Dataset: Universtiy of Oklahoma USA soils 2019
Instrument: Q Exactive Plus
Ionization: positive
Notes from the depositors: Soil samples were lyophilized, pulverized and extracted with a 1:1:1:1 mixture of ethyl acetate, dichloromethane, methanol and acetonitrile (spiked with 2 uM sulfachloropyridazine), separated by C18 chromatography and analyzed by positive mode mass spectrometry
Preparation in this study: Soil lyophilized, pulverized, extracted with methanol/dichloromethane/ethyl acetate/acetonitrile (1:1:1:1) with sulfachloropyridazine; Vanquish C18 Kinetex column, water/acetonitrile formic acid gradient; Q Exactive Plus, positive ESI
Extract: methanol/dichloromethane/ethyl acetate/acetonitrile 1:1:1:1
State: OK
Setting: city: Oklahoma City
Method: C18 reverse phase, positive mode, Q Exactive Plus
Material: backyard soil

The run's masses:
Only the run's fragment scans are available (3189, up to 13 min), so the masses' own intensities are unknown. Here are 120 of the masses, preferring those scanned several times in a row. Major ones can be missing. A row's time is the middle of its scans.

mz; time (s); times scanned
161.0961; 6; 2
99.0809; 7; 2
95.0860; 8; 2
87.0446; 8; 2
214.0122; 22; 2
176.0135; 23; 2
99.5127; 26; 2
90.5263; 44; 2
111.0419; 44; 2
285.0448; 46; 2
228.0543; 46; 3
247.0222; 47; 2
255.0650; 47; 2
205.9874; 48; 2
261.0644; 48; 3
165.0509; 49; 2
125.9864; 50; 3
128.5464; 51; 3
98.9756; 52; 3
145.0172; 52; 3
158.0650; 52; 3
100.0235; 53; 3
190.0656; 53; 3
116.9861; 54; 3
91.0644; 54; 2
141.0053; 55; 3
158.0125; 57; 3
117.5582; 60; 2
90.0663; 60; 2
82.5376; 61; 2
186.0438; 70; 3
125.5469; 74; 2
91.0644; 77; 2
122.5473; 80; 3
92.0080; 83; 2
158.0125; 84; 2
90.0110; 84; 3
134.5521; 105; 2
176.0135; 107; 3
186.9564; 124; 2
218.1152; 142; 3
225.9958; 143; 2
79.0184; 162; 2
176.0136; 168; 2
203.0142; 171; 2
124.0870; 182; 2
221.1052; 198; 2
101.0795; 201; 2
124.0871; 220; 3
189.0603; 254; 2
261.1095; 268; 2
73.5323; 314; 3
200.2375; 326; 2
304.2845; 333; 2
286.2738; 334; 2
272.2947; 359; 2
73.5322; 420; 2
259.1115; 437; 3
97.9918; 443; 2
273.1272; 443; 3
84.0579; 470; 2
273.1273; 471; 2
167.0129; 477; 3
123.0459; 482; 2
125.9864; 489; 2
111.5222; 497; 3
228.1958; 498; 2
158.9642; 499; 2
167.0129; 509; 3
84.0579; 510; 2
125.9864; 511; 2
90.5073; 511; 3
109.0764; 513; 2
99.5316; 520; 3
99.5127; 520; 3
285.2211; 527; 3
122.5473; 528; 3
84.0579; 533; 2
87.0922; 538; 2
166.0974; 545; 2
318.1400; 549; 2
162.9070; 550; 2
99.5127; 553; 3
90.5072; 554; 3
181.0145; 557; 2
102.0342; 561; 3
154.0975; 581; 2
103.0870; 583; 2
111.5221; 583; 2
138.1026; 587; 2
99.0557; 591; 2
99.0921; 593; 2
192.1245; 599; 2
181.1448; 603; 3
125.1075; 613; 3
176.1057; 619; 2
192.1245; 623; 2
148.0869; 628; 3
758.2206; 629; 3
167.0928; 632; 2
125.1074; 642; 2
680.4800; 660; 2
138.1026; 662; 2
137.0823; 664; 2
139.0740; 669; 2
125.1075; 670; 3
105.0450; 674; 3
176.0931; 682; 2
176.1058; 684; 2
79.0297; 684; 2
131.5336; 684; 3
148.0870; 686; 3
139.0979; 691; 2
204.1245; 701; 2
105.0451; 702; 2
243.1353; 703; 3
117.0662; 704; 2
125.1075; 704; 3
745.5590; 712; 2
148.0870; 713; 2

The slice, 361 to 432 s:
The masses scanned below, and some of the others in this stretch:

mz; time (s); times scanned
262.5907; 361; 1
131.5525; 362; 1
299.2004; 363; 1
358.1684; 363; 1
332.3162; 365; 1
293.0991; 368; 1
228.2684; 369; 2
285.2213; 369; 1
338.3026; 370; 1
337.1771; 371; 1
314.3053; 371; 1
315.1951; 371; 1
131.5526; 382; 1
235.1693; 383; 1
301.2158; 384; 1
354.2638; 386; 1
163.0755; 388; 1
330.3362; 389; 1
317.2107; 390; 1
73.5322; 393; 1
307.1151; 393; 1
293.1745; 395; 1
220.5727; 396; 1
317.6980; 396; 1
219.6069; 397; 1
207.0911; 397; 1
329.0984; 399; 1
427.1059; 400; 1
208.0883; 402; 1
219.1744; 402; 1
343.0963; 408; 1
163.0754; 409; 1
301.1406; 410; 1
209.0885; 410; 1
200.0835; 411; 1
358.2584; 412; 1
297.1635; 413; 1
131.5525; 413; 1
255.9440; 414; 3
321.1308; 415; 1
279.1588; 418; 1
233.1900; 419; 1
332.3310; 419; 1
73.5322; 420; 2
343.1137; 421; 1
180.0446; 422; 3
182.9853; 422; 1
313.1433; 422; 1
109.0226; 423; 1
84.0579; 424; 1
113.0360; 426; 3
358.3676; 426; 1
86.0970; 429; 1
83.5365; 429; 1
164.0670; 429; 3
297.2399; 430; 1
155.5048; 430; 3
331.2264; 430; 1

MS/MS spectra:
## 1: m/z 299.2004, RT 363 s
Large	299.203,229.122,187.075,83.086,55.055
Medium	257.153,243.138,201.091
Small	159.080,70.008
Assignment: Ion formula C20H27O2+; adduct and structure open.
Peaks:
  55.055: C4H7+
  83.086: C6H11+
  187.075: C12H11O2+
  201.091: C13H13O2+ (C7H14 lost)
  229.122: C15H17O2+ (C5H10 lost)
  243.138: C16H19O2+ (C4H8 lost)
  257.153: C17H21O2+ (C3H6 lost)
  299.203: C20H27O2+ (precursor)

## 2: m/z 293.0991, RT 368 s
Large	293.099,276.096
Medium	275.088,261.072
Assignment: Best ion formula, uncertain: C19H17OS+.
Peaks:
  261.072: C18H13S+ (CH4O lost)
  275.088: C19H15S+ (H2O lost)
  276.096: C19H16S+•
  293.099: C19H17OS+ (precursor)
Candidates for C19H17OS [M]+, with the chance of each:
  [4-(hydroxymethyl)phenyl]-diphenylsulfanium, OCc1ccc([S+](c2ccccc2)c2ccccc2)cc1 0.40
  other 0.60

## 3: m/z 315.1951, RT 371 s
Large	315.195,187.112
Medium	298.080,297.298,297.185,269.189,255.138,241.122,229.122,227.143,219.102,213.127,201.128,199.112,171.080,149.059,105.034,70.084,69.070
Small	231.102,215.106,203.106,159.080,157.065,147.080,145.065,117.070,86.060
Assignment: Ion formula C20H27O3+; adduct and structure open.
Peaks:
  69.070: C5H9+
  105.034: C7H5O+
  117.070: C9H9+
  145.065: C10H9O+
  147.080: C10H11O+
  149.059: C9H9O2+
  157.065: C11H9O+
  159.080: C11H11O+
  171.080: C12H11O+
  187.112: C13H15O+
  199.112: C14H15O+
  201.128: C14H17O+
  203.106: C13H15O2+
  213.127: C15H17O+
  215.106: C14H15O2+
  219.102: C13H15O3+ (C7H12 lost)
  227.143: C16H19O+ (C4H8O2 lost)
  229.122: C15H17O2+ (C5H10O lost)
  231.102: C14H15O3+ (C6H12 lost)
  241.122: C16H17O2+ (C4H10O lost)
  255.138: C17H19O2+ (C3H8O lost)
  269.189: C19H25O+ (CH2O2 lost)
  297.185: C20H25O2+ (H2O lost)
  315.195: C20H27O3+ (precursor)
Candidates, with the chance of each:
  Carnosic acid, CC(C)c1cc2c(c(O)c1O)C1(C(=O)O)CCCC(C)(C)C1CC2 as [M+H-H2O]+ 0.46
  CC(C)c1ccc2c(c1)C(=O)CC1C(C)(C(=O)O)CCCC21C as [M+H]+ 0.11
  CC(C)c1cc(C=O)c(C2(C)CCCC(C)(C)C2C(=O)O)cc1O as [M+H-H2O]+ 0.05
  other 0.38

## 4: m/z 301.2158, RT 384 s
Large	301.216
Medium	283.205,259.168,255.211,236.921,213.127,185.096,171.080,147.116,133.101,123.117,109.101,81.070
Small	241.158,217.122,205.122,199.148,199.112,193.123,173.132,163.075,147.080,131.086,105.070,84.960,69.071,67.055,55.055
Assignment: Ion formula C20H29O2+; adduct and structure open.
Peaks:
  55.055: C4H7+
  67.055: C5H7+
  69.071: C5H9+
  81.070: C6H9+
  105.070: C8H9+
  109.101: C8H13+
  123.117: C9H15+
  131.086: C10H11+
  133.101: C10H13+
  147.080: C10H11O+
  147.116: C11H15+
  163.075: C10H11O2+
  171.080: C12H11O+
  173.132: C13H17+
  185.096: C13H13O+
  193.123: C12H17O2+
  199.112: C14H15O+
  199.148: C15H19+
  205.122: C13H17O2+ (C7H12 lost)
  213.127: C15H17O+ (C5H12O lost)
  217.122: C14H17O2+ (C6H12 lost)
  241.158: C17H21O+ (C3H8O lost)
  255.211: C19H27+ (CH2O2 lost)
  283.205: C20H27O+ (H2O lost)
  301.216: C20H29O2+ (precursor)

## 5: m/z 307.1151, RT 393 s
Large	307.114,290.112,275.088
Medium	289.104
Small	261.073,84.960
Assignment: Tentative formulas, best first: C20H19OS+ 0.41; C14H20NaO6+ 0.27. Losses from the precursor: CH4O to 275.088.

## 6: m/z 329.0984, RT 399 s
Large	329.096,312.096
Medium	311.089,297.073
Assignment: Tentative formulas, best first: C13H17N2O8+ 0.84. If right, neutral C13H16N2O8, [M+H]+. Assuming C13H17N2O8+: assigned ions: 311.089 C13H15N2O7+, 297.073 C12H13N2O7+. Losses from the precursor: CH4O to 297.073.

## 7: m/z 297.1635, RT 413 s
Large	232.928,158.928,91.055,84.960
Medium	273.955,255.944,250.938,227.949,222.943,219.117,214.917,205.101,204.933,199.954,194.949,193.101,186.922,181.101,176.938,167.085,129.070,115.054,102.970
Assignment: Ion formula C23H21+; adduct and structure open. This scan alone may not settle the call. Some main peaks are unassigned, so the spectrum may be mixed.

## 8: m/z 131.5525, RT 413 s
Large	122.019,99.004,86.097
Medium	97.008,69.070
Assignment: Unassigned.

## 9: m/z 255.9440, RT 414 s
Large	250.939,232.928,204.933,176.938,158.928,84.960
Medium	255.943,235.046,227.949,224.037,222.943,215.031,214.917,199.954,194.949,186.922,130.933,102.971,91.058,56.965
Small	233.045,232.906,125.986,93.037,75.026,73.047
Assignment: Reads as inorganic or metal-containing ion.

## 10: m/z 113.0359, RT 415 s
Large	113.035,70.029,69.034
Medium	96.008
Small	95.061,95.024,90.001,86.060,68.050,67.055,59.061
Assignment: [M+H]+ of C4H4N2O2; best candidate, uncertain: Uracil, O=c1cc[nH]c(=O)[nH]1.
Peaks:
  70.029: C3H4NO+ (HNCO lost)
  95.024: C4H3N2O+ (H2O lost)
  96.008: C4H2NO2+ (NH3 lost)
  113.035: C4H5N2O2+ (precursor)
Candidates for C4H4N2O2 [M+H]+, with the chance of each:
  Uracil, O=c1cc[nH]c(=O)[nH]1 0.52
  other 0.48

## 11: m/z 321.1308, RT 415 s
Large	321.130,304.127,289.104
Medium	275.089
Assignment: Tentative formulas, best first: C21H21OS+ 0.75; C15H22NaO6+ 0.11. Assuming C21H21OS+: assigned ions: 289.104 C20H17S+, 275.089 C19H15S+. Losses from the precursor: CH4O to 289.104, C2H6O to 275.089.

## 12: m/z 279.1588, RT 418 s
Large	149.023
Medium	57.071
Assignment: [M+H]+ of C16H22O4; a weak lead is Dibutyl phthalate, CCCCOC(=O)c1ccccc1C(=O)OCCCC or something close to it. Class: Benzene and substituted derivatives.
Peaks:
  57.071: C4H9+
  149.023: C8H5O3+

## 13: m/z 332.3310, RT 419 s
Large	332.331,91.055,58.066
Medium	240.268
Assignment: Likely Benzyl-dimethyl-tetradecylammonium, CCCCCCCCCCCCCC[N+](C)(C)Cc1ccccc1 or a close isomer (C23H42N, [M]+).
Peaks:
  58.066: C3H8N+
  91.055: C7H7+
  240.268: C16H34N+ (C7H8 lost)
  332.331: C23H42N+ (precursor)

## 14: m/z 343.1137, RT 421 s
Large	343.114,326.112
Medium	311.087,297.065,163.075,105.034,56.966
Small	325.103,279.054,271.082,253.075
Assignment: Tentative formulas, best first: C14H19N2O8+ 0.68. If right, neutral C14H18N2O8, [M+H]+. Assuming C14H19N2O8+: fragments: 311.087 C13H15N2O7+, 163.075 C10H11O2+, 105.034 C7H5O+. Losses from the precursor: CH4O to 311.087.

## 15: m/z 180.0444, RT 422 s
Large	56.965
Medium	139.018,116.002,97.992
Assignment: Probably not a sample metabolite as such: calcium adduct ion, CaC6H10N3O+.

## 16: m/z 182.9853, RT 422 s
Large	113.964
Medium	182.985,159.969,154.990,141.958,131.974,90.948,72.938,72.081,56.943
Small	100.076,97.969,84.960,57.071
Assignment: Reads as inorganic or metal-containing ion.

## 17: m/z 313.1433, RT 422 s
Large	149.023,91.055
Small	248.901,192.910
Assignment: Likely Benzyl butyl phthalate, CCCCOC(=O)c1ccccc1C(=O)OCc1ccccc1 or a close isomer (C19H20O4, [M+H]+).
Peaks:
  91.055: C7H7+
  149.023: C8H5O3+

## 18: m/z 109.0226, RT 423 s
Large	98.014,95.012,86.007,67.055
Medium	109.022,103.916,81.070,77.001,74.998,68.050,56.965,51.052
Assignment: No annotation.

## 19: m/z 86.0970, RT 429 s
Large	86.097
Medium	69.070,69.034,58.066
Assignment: C5H12N+; most likely C5H11N as [M+H]+. No structure assigned.
Peaks:
  58.066: C3H8N+ (C2H4 lost)
  69.070: C5H9+ (NH3 lost)
  86.097: C5H12N+ (precursor)
Candidates for C5H11N [M+H]+, with the chance of each:
  Piperidine, C1CCNCC1 0.41
  3-methylbutan-1-imine, CC(C)CC=N 0.10
  2-methylbutan-1-imine, CCC(C)C=N 0.04
  other 0.45

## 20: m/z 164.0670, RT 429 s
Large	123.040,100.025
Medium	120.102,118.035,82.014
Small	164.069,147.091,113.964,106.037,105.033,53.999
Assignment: Probably not a sample metabolite as such: magnesium adduct ion, MgC6H10N3O+.

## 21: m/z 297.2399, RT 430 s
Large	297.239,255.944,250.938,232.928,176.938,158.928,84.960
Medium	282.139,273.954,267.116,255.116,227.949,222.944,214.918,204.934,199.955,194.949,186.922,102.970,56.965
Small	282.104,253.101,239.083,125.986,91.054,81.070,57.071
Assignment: Reads as inorganic or metal-containing ion.

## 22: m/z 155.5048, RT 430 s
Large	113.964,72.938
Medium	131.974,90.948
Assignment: Reads as inorganic or metal-containing ion.

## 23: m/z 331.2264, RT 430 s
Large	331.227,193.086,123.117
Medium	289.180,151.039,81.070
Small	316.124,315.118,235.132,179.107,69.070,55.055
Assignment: [M+H]+ of C21H30O3; a weak lead is Cryptojaponol, COc1c(C(C)C)cc2c(c1O)C1(C)CCCC(C)(C)C1CC2=O or something close to it.
Peaks:
  55.055: C4H7+
  69.070: C5H9+
  81.070: C6H9+
  123.117: C9H15+
  151.039: C8H7O3+
  193.086: C11H13O3+
  289.180: C18H25O3+ (C3H6 lost)
  331.227: C21H31O3+ (precursor)

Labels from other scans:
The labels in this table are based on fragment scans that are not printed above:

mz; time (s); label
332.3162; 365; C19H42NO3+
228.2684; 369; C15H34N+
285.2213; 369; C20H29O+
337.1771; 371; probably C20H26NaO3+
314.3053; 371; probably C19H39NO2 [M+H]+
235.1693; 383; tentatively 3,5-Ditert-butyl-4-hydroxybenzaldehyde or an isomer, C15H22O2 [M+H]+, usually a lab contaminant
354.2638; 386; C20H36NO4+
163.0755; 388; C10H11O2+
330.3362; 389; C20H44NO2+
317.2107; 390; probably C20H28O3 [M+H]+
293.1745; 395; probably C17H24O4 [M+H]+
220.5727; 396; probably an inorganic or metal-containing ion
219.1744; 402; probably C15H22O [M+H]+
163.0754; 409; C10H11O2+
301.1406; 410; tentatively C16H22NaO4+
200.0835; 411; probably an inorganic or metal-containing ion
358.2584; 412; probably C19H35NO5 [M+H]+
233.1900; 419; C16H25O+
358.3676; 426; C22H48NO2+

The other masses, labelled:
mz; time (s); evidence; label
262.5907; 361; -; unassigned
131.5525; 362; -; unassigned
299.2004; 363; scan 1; C20H27O2+
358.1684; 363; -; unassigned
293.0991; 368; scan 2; tentatively C19H17OS+
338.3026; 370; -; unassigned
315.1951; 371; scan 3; C20H27O3+
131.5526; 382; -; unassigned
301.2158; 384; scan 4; C20H29O2+
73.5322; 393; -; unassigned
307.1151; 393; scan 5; unassigned
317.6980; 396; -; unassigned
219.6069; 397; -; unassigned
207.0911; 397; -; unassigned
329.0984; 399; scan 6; unassigned
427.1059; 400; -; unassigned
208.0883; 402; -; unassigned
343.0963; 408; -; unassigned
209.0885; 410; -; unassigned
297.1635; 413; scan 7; probably C23H21+ (the spectrum may be mixed)
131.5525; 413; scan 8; unassigned
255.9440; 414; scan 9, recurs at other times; probably an inorganic or metal-containing ion (perhaps background, or a peak's tail)
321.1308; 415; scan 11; unassigned
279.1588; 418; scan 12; tentatively Dibutyl phthalate or an isomer, C16H22O4 [M+H]+, usually a lab contaminant
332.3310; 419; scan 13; likely Benzyl-dimethyl-tetradecylammonium or an isomer, C23H42N [M]+, usually a lab contaminant
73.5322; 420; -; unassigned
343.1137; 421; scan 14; unassigned
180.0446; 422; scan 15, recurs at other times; probably a calcium adduct ion (perhaps background, or a peak's tail)
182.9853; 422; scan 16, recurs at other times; probably an inorganic or metal-containing ion (perhaps background, or a peak's tail)
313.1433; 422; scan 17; likely Benzyl butyl phthalate or an isomer, C19H20O4 [M+H]+, usually a lab contaminant
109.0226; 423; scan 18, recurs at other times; unassigned (perhaps background, or a peak's tail)
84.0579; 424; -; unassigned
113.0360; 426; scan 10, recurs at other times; tentatively Uracil, C4H4N2O2 [M+H]+ (perhaps background, or a peak's tail)
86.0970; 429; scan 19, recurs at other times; probably C5H11N [M+H]+ (perhaps background, or a peak's tail)
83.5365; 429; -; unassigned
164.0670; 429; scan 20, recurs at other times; probably a magnesium adduct ion (perhaps background, or a peak's tail)
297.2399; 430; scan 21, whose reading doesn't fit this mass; unassigned
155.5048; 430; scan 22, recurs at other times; probably an inorganic or metal-containing ion (perhaps background, or a peak's tail)
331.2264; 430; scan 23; tentatively Cryptojaponol or an isomer, C21H30O3 [M+H]+